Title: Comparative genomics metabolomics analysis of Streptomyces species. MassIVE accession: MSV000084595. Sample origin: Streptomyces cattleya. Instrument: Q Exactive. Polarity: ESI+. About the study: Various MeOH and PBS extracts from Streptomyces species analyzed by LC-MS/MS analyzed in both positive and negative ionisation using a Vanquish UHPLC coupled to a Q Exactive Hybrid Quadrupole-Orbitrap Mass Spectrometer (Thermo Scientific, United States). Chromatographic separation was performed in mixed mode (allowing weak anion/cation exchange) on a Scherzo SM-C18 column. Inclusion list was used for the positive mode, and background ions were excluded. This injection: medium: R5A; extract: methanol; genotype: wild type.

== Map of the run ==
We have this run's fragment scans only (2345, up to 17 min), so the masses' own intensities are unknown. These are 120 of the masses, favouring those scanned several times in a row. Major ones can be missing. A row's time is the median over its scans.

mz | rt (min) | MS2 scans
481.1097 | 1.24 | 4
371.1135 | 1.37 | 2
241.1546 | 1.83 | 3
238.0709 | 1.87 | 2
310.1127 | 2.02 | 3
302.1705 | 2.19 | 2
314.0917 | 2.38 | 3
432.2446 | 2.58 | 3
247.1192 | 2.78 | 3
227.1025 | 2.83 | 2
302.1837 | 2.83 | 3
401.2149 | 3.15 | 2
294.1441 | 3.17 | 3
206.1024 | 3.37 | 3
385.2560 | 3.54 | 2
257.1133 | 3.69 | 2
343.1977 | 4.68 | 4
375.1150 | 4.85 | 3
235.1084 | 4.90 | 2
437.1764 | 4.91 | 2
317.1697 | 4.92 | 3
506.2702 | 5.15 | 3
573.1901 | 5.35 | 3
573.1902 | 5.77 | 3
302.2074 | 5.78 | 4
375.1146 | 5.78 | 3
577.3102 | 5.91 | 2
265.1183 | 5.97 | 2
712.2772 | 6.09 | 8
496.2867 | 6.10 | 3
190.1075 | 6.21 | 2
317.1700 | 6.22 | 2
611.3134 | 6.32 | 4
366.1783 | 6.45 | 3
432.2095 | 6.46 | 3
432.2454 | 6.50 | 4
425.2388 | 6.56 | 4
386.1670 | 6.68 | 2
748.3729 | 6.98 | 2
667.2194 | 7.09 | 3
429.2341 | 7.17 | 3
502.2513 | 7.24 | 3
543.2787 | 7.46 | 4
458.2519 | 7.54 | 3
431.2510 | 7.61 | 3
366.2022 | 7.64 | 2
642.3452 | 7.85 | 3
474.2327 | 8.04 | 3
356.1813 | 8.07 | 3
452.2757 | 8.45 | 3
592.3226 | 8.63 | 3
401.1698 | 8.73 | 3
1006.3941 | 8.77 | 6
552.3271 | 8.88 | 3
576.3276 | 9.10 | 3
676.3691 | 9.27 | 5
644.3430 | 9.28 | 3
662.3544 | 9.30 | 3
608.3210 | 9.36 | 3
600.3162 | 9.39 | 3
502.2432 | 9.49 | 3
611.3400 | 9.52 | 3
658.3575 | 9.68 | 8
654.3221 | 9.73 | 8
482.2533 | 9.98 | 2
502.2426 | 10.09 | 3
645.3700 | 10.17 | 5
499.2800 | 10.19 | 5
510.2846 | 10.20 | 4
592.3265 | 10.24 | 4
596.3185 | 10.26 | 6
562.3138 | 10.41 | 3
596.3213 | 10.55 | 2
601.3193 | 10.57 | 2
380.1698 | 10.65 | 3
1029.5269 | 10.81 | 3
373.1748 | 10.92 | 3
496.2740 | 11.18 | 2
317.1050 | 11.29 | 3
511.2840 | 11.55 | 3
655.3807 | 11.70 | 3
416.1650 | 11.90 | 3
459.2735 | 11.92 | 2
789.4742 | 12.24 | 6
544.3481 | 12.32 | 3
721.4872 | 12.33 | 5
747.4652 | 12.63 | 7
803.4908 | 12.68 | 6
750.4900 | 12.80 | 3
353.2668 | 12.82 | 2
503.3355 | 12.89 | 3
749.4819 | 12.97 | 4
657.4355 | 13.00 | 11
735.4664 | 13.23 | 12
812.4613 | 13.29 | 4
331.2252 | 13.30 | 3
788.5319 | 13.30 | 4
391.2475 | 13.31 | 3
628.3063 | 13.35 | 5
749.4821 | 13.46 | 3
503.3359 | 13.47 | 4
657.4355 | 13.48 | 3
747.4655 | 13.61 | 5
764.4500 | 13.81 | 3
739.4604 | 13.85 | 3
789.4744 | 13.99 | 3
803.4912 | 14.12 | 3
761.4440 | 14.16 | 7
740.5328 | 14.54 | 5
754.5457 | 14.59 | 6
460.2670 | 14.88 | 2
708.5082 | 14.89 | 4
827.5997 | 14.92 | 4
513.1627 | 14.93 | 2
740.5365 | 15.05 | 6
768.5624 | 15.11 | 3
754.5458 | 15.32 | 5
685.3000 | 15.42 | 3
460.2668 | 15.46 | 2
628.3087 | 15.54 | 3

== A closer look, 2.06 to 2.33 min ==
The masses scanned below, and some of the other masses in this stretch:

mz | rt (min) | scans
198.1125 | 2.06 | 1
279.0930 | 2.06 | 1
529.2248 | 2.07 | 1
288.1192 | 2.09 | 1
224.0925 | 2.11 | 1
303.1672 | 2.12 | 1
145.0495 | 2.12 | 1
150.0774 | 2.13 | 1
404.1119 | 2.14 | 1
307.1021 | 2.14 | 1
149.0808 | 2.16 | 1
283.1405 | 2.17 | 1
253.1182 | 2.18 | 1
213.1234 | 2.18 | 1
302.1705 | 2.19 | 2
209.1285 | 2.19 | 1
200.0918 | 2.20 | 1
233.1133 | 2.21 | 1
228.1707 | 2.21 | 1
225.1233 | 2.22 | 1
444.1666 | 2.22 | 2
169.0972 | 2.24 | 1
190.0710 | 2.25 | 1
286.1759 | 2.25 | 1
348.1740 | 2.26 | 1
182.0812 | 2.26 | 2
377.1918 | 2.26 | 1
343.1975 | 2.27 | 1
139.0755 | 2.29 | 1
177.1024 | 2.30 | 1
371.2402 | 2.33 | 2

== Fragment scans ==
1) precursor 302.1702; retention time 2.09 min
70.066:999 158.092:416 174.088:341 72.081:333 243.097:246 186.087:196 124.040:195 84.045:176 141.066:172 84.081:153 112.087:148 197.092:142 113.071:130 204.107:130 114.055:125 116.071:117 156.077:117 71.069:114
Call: Precursor loses C3H9N to 243.097. Small ions: 174.088 C6H12N3O3+, 158.092 C6H12N3O2+, 156.077 C6H10N3O2+, 141.066 C6H9N2O2+, 124.040 C6H6NO2+, 116.071 C5H10NO2+, 114.055 C5H8NO2+, 113.071 C5H9N2O+, 112.087 C5H10N3+, 84.081 C5H10N+. Possible markers: 84.081 (lysine or pipecolate immonium).

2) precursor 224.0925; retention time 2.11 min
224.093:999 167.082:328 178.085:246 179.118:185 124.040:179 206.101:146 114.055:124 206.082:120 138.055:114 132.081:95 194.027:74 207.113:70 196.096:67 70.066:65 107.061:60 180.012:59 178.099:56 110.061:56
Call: Precursor loses H2O to 206.082. Small ions: 138.055 C7H8NO2+, 132.081 C9H10N+, 124.040 C6H6NO2+, 114.055 C5H8NO2+, 110.061 C6H8NO+, 107.061 C6H7N2+.

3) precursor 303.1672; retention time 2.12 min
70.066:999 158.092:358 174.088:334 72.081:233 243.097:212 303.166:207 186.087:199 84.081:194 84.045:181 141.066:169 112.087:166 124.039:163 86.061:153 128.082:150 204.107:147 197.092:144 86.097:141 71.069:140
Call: Ion formula probably C12H23N4O5+. This scan alone may not settle the call. Confidence 0.68.
Annotated peaks:
- 303.166: C12H23N4O5+ precursor
- 243.097: C10H15N2O5+ loss of C2H8N2
- 197.092: C9H13N2O3+ loss of C3H10N2O2
- 186.087: C7H12N3O3+ loss of C5H11NO2
- 174.088: C6H12N3O3+ loss of C6H11NO2
- 158.092: C6H12N3O2+ loss of C6H11NO3
- 141.066: C6H9N2O2+ loss of C6H14N2O3
- 128.082: C5H10N3O+ loss of C7H13NO4
- 124.039: C6H6NO2+ loss of C6H17N3O3
- 112.087: C5H10N3+ loss of C7H13NO5
- 86.097: C5H12N+
- 86.061: C4H8NO+
- 84.081: C5H10N+
- 84.045: C4H6NO+
- 72.081: C4H10N+
- 70.066: C4H8N+

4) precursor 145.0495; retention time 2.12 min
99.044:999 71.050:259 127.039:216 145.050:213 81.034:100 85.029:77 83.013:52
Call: The ion is C6H9O4+. Confidence 1.00.
Annotated peaks:
- 145.050: C6H9O4+ precursor
- 127.039: C6H7O3+ loss of H2O
- 99.044: C5H7O2+ loss of CH2O2
- 85.029: C4H5O2+ loss of C2H4O2
- 83.013: C4H3O2+ loss of C2H6O2
- 81.034: C5H5O+ loss of CH2O2 + H2O
- 71.050: C4H7O+ loss of C2H2O3

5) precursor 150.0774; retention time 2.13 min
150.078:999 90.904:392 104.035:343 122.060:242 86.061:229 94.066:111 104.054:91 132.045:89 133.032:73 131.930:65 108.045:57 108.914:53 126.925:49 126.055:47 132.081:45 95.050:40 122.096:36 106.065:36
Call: Ion C6H8N5+, likely [M+H]+ of C6H7N5; structure open.

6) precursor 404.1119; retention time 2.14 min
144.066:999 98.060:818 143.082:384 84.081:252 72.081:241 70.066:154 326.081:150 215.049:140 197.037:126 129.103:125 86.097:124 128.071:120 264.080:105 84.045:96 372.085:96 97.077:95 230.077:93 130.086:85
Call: Ion C15H22N3O8S+, likely [M+H]+ of C15H21N3O8S; structure open. Confidence 0.95.
Candidates for C15H21N3O8S [M+H]+, with the chance of each:
- 0.44 COC1(NC(=O)CCCC(N)C(=O)O)C(=O)N2C(C(=O)O)=C(CO)CSC21
- 0.56 not listed
Annotated peaks:
- 326.081: C13H16N3O5S+ loss of C2H6O3
- 264.080: C12H14N3O2S+ loss of C3H8O6
- 230.077: C8H12N3O5+ loss of C7H10O3S
- 215.049: C8H11N2O3S+ loss of C7H11NO5
- 144.066: C6H10NO3+
- 143.082: C6H11N2O2+
- 130.086: C6H12NO2+
- 129.103: C6H13N2O+
- 128.071: C6H10NO2+
- 98.060: C5H8NO+
- 97.077: C5H9N2+
- 86.097: C5H12N+
- 84.081: C5H10N+
- 84.045: C4H6NO+
- 72.081: C4H10N+
- 70.066: C4H8N+

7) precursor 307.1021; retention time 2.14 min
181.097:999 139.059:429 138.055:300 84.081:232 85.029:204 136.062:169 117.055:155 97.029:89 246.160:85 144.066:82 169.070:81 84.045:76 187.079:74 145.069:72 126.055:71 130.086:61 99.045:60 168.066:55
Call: Small ions: 168.066 C8H10NO3+, 144.066 C6H10NO3+, 138.055 C7H8NO2+, 136.062 C5H6N5+, 130.086 C6H12NO2+, 126.055 C6H8NO2+, 117.055 C5H9O3+, 99.045 C5H7O2+, 97.029 C5H5O2+, 85.029 C4H5O2+, 84.081 C5H10N+. Possible markers: 136.062 (protonated adenine), 84.081 (lysine or pipecolate immonium).

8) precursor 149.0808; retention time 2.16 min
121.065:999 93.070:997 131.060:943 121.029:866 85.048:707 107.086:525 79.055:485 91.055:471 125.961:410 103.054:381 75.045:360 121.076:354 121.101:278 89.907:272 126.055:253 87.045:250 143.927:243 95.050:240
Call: Precursor loses 3 H2O to 95.050. Small ions: 121.076 C7H9N2+, 87.045 C4H7O2+.

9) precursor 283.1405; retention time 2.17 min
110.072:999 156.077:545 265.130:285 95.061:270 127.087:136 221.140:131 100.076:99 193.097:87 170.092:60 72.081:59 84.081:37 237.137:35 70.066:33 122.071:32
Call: Level 3: related to the [M+H]+ ion of C4:0 N-Acyl Histidine, CCCC(=O)NC(Cc1c[nH]cn1)C(=O)O, with +C2H3NO (+57.0215 Da). So [M+H]+ of C12H18N4O4. The formula is firmer than the structure.
Annotated peaks:
- 265.130: C12H17N4O3+ loss of H2O
- 156.077: C6H10N3O2+ loss of C6H9NO2
- 110.072: C5H8N3+ loss of C7H11NO4
- 95.061: C5H7N2+ loss of C7H12N2O4

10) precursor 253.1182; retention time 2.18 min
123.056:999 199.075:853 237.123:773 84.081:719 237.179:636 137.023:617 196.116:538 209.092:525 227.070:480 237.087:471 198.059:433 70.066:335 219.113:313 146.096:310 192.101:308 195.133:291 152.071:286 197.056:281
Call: Ion C12H17N2O4+, likely [M+H]+ of C12H16N2O4; structure open. Confidence 0.84.
Annotated peaks:
- 237.087: C11H13N2O4+ loss of CH4
- 209.092: C10H13N2O3+ loss of C2H4O
- 197.056: C8H9N2O4+ loss of C4H8
- 192.101: C11H14NO2+ loss of CH3NO2
- 152.071: C8H10NO2+ loss of C4H7NO2
- 146.096: C10H12N+ loss of C2H5NO4
- 137.023: C7H5O3+ loss of C5H12N2O
- 123.056: C6H7N2O+ loss of C6H10O3
- 84.081: C5H10N+ loss of C7H7NO4
- 70.066: C4H8N+ loss of C8H9NO4

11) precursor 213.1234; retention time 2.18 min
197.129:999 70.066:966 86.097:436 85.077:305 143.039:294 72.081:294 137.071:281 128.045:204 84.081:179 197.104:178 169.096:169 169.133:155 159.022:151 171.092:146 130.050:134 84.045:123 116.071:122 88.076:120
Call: Ion formula probably C10H17N2O3+. Confidence 0.81. Likely class: Carboxylic acids and derivatives.
Annotated peaks:
- 197.104: C10H15NO3+•
- 169.133: C9H17N2O+ loss of CO2
- 137.071: C7H9N2O+ loss of C3H8O2
- 130.050: C5H8NO3+ loss of C5H9N
- 116.071: C5H10NO2+ loss of C5H7NO
- 88.076: C4H10NO+ loss of C6H7NO2
- 86.097: C5H12N+ loss of C5H5NO3
- 85.077: C4H9N2+ loss of C6H8O3
- 84.081: C5H10N+ loss of C5H7NO3
- 84.045: C4H6NO+ loss of C6H11NO2
- 72.081: C4H10N+ loss of C6H7NO3
- 70.066: C4H8N+ loss of C6H9NO3

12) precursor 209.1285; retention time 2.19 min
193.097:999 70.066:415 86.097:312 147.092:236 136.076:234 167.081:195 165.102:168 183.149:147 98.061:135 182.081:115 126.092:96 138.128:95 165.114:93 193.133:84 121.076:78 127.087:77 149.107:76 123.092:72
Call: Ion formula probably C11H17N2O2+. Confidence 0.65.
Annotated peaks:
- 193.097: C10H13N2O2+ loss of CH4
- 167.081: C8H11N2O2+ loss of C3H6
- 165.102: C9H13N2O+ loss of C2H4O
- 149.107: C9H13N2+ loss of C2H4O2
- 147.092: C9H11N2+ loss of C2H6O2
- 138.128: C9H16N+ loss of C2HNO2
- 136.076: C8H10NO+ loss of C3H7NO
- 127.087: C6H11N2O+ loss of C5H6O
- 126.092: C7H12NO+ loss of C4H5NO
- 123.092: C7H11N2+ loss of C4H6O2
- 121.076: C7H9N2+ loss of C4H8O2
- 98.061: C5H8NO+ loss of C6H9NO
- 86.097: C5H12N+ loss of C6H5NO2
- 70.066: C4H8N+ loss of C7H9NO2

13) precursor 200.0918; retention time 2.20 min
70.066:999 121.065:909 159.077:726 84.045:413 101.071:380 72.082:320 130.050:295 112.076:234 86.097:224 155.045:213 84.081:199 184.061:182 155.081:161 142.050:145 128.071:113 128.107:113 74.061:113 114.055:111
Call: The ion is C9H14NO4+. Confidence 0.91.
Annotated peaks:
- 184.061: C8H10NO4+ loss of CH4
- 142.050: C6H8NO3+ loss of C3H6O
- 130.050: C5H8NO3+ loss of C4H6O
- 128.107: C7H14NO+ loss of C2O3
- 128.071: C6H10NO2+ loss of C3H4O2
- 121.065: C8H9O+ loss of CH5NO3
- 114.055: C5H8NO2+ loss of C4H6O2
- 112.076: C6H10NO+ loss of C3H4O3
- 86.097: C5H12N+ loss of C4H2O4
- 84.081: C5H10N+ loss of C4H4O4
- 84.045: C4H6NO+ loss of C5H8O3
- 74.061: C3H8NO+ loss of C6H6O3
- 72.082: C4H10N+ loss of C5H4O4
- 70.066: C4H8N+ loss of C5H6O4

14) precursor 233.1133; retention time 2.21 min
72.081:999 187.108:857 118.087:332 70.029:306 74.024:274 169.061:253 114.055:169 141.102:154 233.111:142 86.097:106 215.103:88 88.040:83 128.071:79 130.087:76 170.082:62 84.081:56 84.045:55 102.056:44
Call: Ion C9H17N2O5+, likely [M+H]+ of C9H16N2O5; structure open. Confidence 0.96.
Candidates for C9H16N2O5 [M+H]+, with the chance of each:
- 0.46 CC(C)C(NC(=O)CC(N)C(=O)O)C(=O)O
- 0.17 Aspartyl-Valine, CC(C)C(NC(=O)C(N)CC(=O)O)C(=O)O
- 0.37 not listed
Annotated peaks:
- 233.111: C9H17N2O5+ precursor
- 215.103: C9H15N2O4+ loss of H2O
- 187.108: C8H15N2O3+ loss of CH2O2
- 170.082: C8H12NO3+ loss of CH5NO2
- 169.061: C7H9N2O3+
- 141.102: C7H13N2O+ loss of C2H4O4
- 130.087: C6H12NO2+ loss of C3H5NO3
- 128.071: C6H10NO2+ loss of C3H7NO3
- 118.087: C5H12NO2+ loss of C4H5NO3
- 114.055: C5H8NO2+ loss of C4H9NO3
- 102.056: C4H8NO2+ loss of C5H9NO3
- 88.040: C3H6NO2+ loss of C6H11NO3
- 86.097: C5H12N+ loss of C4H5NO5
- 84.081: C5H10N+ loss of C4H7NO5
- 84.045: C4H6NO+ loss of C5H11NO4
- 74.024: C2H4NO2+ loss of C7H13NO3
- 72.081: C4H10N+ loss of C5H7NO5
- 70.029: C3H4NO+ loss of C6H13NO4

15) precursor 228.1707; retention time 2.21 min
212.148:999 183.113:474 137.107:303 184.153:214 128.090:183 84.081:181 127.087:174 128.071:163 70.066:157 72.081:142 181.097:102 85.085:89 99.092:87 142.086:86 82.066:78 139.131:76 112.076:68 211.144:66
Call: The ion is C11H22N3O2+. This scan alone may not settle the call. Confidence 0.95.
Annotated peaks:
- 211.144: C11H19N2O2+ loss of NH3
- 183.113: C9H15N2O2+ loss of C2H7N
- 142.086: C7H12NO2+ loss of C4H10N2
- 137.107: C8H13N2+ loss of C3H9NO2
- 128.071: C6H10NO2+ loss of C5H12N2
- 127.087: C6H11N2O+ loss of C5H11NO
- 112.076: C6H10NO+ loss of C5H12N2O
- 99.092: C5H11N2+ loss of C6H11NO2
- 84.081: C5H10N+ loss of C6H12N2O2
- 82.066: C5H8N+ loss of C6H14N2O2
- 72.081: C4H10N+ loss of C7H12N2O2
- 70.066: C4H8N+ loss of C7H14N2O2

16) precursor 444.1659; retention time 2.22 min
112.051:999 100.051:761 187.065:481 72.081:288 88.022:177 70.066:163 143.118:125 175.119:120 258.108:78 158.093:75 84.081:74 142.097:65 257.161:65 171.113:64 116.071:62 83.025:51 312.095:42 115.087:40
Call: Small ions: 171.113 C8H15N2O2+, 158.093 C6H12N3O2+, 143.118 C7H15N2O+, 142.097 C6H12N3O+, 116.071 C5H10NO2+, 112.051 C4H6N3O+, 100.051 C3H6N3O+.

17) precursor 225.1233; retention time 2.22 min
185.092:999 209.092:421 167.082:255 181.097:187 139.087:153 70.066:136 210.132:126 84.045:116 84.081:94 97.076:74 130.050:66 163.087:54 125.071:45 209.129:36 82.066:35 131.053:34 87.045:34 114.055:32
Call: The ion is C11H17N2O3+. Another ion of the same compound would help confirm this. Confidence 0.97.
Annotated peaks:
- 209.092: C10H13N2O3+ loss of CH4
- 185.092: C8H13N2O3+ loss of C3H4
- 181.097: C9H13N2O2+ loss of C2H4O
- 167.082: C8H11N2O2+ loss of C3H6O
- 163.087: C9H11N2O+ loss of C2H6O2
- 139.087: C7H11N2O+ loss of C4H6O2
- 130.050: C5H8NO3+ loss of C6H9N
- 125.071: C6H9N2O+ loss of C5H8O2
- 97.076: C5H9N2+ loss of C6H8O3
- 84.081: C5H10N+ loss of C6H7NO3
- 84.045: C4H6NO+ loss of C7H11NO2
- 70.066: C4H8N+ loss of C7H9NO3

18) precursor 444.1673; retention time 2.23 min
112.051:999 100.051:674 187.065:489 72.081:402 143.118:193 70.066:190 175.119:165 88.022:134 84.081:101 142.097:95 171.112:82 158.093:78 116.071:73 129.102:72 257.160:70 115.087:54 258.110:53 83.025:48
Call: Small ions: 158.093 C6H12N3O2+, 143.118 C7H15N2O+, 142.097 C6H12N3O+, 129.102 C6H13N2O+, 116.071 C5H10NO2+, 115.087 C5H11N2O+, 112.051 C4H6N3O+, 100.051 C3H6N3O+, 84.081 C5H10N+.

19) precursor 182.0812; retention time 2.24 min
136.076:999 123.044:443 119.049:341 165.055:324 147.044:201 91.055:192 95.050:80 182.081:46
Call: Neutral formula C9H11NO3 ([M+H]+); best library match Tyrosine, SMILES NC(Cc1ccc(O)cc1)C(=O)O. Compound class: Organic acids and derivatives > Carboxylic acids and derivatives.
Annotated peaks:
- 182.081: C9H12NO3+ precursor
- 165.055: C9H9O3+ loss of NH3
- 147.044: C9H7O2+ loss of H2O + NH3
- 136.076: C8H10NO+ loss of CH2O2
- 123.044: C7H7O2+ loss of C2H5NO
- 119.049: C8H7O+ loss of CH5NO2
- 95.050: C6H7O+ loss of C3H5NO2
- 91.055: C7H7+ loss of C2H5NO3

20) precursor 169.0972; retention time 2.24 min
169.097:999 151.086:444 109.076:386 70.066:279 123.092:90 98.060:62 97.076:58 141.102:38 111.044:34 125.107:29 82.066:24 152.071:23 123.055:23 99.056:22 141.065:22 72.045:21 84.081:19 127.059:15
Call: The ion is C8H13N2O2+. Confidence 1.00.
Annotated peaks:
- 169.097: C8H13N2O2+ precursor
- 152.071: C8H10NO2+ loss of NH3
- 151.086: C8H11N2O+ loss of H2O
- 141.102: C7H13N2O+ loss of CO
- 141.065: C6H9N2O2+ loss of C2H4
- 125.107: C7H13N2+ loss of CO2
- 123.092: C7H11N2+ loss of CH2O2
- 123.055: C6H7N2O+ loss of C2H6O
- 111.044: C6H7O2+ loss of C2H6N2
- 109.076: C6H9N2+ loss of C2H4O2
- 99.056: C4H7N2O+ loss of C4H6O
- 98.060: C5H8NO+ loss of C3H5NO
- 97.076: C5H9N2+ loss of C3H4O2
- 84.081: C5H10N+ loss of C3H3NO2
- 82.066: C5H8N+ loss of C3H5NO2
- 72.045: C3H6NO+ loss of C5H7NO
- 70.066: C4H8N+ loss of C4H5NO2

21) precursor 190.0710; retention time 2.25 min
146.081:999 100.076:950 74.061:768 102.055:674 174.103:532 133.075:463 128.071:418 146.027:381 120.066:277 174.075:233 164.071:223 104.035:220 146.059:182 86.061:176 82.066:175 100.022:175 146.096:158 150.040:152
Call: Ion C7H12NO5+, likely [M+H]+ of C7H11NO5; structure open. Confidence 0.79. Likely class: Carboxylic acids and derivatives.
Annotated peaks:
- 150.040: C4H8NO5+ loss of C3H4
- 146.081: C6H12NO3+ loss of CO2
- 128.071: C6H10NO2+ loss of CH2O3
- 120.066: C4H10NO3+ loss of C3H2O2
- 104.035: C3H6NO3+ loss of C4H6O2
- 102.055: C4H8NO2+ loss of C3H4O3
- 100.076: C5H10NO+ loss of C2H2O4
- 86.061: C4H8NO+ loss of C3H4O4
- 82.066: C5H8N+ loss of C2H4O5
- 74.061: C3H8NO+ loss of C4H4O4

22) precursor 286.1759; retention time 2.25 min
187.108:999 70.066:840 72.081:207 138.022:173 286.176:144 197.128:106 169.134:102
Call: Ion C13H24N3O4+, likely [M+H]+ of C13H23N3O4; structure open. Confidence 0.97.
Annotated peaks:
- 286.176: C13H24N3O4+ precursor
- 197.128: C10H17N2O2+ loss of C3H7NO2
- 187.108: C8H15N2O3+ loss of C5H9NO
- 169.134: C9H17N2O+ loss of C4H7NO3
- 72.081: C4H10N+
- 70.066: C4H8N+

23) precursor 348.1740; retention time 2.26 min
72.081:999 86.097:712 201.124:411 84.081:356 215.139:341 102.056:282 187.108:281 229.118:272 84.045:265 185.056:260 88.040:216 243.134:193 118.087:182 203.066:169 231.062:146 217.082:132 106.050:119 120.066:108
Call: Small ions: 120.066 C4H10NO3+, 118.087 C5H12NO2+, 106.050 C3H8NO3+, 102.056 C4H8NO2+, 88.040 C3H6NO2+, 86.097 C5H12N+, 84.081 C5H10N+, 84.045 C4H6NO+. Possible markers: 86.097 (leucine or isoleucine immonium), 84.081 (lysine or pipecolate immonium), 84.045 (glutamate or glutamine fragment).

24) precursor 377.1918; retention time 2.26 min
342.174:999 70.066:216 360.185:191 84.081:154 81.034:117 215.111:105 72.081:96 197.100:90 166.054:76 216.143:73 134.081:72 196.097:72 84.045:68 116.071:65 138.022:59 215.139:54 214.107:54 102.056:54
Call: Ion formula probably C16H29N2O8+. The call may need more than this one scan. Some main peaks are unassigned, so the spectrum may be mixed.

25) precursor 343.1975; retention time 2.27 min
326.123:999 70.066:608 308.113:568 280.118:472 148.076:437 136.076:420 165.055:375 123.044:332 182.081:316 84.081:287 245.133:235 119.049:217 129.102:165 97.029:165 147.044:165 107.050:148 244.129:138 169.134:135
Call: Ion formula probably C15H27N4O5+. The call may need more than this one scan. Confidence 0.66.
Annotated peaks:
- 244.129: C10H18N3O4+ loss of C5H9NO
- 182.081: C9H12NO3+ loss of C6H15N3O2
- 169.134: C9H17N2O+ loss of C6H10N2O4
- 165.055: C9H9O3+ loss of C6H18N4O2
- 148.076: C9H10NO+ loss of C6H17N3O4
- 147.044: C9H7O2+
- 136.076: C8H10NO+
- 129.102: C6H13N2O+
- 123.044: C7H7O2+
- 119.049: C8H7O+
- 107.050: C7H7O+
- 97.029: C5H5O2+
- 84.081: C5H10N+
- 70.066: C4H8N+

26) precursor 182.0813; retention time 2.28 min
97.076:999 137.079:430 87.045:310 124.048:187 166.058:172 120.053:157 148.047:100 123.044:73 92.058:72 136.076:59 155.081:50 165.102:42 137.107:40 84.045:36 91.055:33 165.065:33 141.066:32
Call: Ion formula probably C9H12NO3+. This scan alone may not settle the call. Some main peaks are unassigned, so the spectrum may be mixed.

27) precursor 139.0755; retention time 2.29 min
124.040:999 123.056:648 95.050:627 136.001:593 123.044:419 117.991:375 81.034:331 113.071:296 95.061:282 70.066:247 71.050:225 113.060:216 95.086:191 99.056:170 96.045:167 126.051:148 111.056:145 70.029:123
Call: Precursor loses CO2 to 95.086. Small ions: 123.056 C6H7N2O+, 123.044 C7H7O2+, 113.060 C6H9O2+, 111.056 C5H7N2O+, 99.056 C4H7N2O+, 96.045 C5H6NO+, 95.086 C7H11+, 95.061 C5H7N2+, 95.050 C6H7O+.

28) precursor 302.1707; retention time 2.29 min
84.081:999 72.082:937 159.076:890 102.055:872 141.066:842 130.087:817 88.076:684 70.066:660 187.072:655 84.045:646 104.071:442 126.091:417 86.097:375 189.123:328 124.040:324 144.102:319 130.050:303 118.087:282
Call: Ion formula probably C13H24N3O5+. Confidence 0.60.
Annotated peaks:
- 189.123: C8H17N2O3+ loss of C5H7NO2
- 187.072: C7H11N2O4+ loss of C6H13NO
- 159.076: C6H11N2O3+ loss of C7H13NO2
- 144.102: C7H14NO2+ loss of C6H10N2O3
- 141.066: C6H9N2O2+ loss of C7H15NO3
- 130.087: C6H12NO2+ loss of C7H12N2O3
- 130.050: C5H8NO3+ loss of C8H16N2O2
- 126.091: C7H12NO+ loss of C6H12N2O4
- 124.040: C6H6NO2+ loss of C7H18N2O3
- 118.087: C5H12NO2+ loss of C8H12N2O3
- 104.071: C4H10NO2+ loss of C9H14N2O3
- 102.055: C4H8NO2+
- 88.076: C4H10NO+
- 86.097: C5H12N+
- 84.081: C5H10N+
- 84.045: C4H6NO+
- 72.082: C4H10N+
- 70.066: C4H8N+

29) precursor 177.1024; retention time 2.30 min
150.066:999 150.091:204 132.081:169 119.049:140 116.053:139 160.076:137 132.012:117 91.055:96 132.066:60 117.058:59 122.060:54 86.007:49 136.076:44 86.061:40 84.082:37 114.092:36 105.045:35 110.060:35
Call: Ion C10H13N2O+, likely [M+H]+ of C10H12N2O; structure open. Some main peaks are unassigned, so the spectrum may be mixed.

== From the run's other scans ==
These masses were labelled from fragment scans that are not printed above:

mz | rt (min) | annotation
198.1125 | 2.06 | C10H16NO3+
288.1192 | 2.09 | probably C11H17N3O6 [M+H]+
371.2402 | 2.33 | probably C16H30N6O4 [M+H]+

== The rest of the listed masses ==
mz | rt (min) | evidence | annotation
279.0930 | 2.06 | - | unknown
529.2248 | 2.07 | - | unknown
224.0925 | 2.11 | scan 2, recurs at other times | unknown (perhaps background, or a peak's tail)
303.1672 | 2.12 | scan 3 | tentatively C12H23N4O5+
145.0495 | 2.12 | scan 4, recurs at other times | C6H9O4+ (perhaps background, or a peak's tail)
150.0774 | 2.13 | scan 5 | probably C6H7N5 [M+H]+
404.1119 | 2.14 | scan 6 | probably C15H21N3O8S [M+H]+
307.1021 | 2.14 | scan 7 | unknown
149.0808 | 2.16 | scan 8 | unknown
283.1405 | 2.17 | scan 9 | probably C12H18N4O4 [M+H]+
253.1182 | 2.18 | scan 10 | probably C12H16N2O4 [M+H]+
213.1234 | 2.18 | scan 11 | tentatively C10H17N2O3+
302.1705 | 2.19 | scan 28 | tentatively C13H24N3O5+
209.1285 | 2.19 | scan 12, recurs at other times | tentatively C11H17N2O2+ (perhaps background, or a peak's tail)
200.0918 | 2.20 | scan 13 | C9H14NO4+
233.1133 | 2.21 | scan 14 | probably C9H16N2O5 [M+H]+
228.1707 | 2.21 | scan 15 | probably C11H22N3O2+
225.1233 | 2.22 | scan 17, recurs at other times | probably C11H17N2O3+ (perhaps background, or a peak's tail)
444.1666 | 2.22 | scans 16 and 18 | unknown
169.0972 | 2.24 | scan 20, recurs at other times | C8H13N2O2+ (perhaps background, or a peak's tail)
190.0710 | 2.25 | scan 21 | probably C7H11NO5 [M+H]+
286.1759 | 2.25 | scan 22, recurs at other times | probably C13H23N3O4 [M+H]+ (perhaps background, or a peak's tail)
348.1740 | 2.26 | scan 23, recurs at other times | unknown (perhaps background, or a peak's tail)
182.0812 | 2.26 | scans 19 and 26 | putatively Tyrosine, C9H11NO3 [M+H]+
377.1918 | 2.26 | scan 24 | tentatively C16H29N2O8+ (the spectrum may be mixed)
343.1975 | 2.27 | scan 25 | tentatively C15H27N4O5+
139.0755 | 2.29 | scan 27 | unknown
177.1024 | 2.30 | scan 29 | probably C10H12N2O [M+H]+ (the spectrum may be mixed)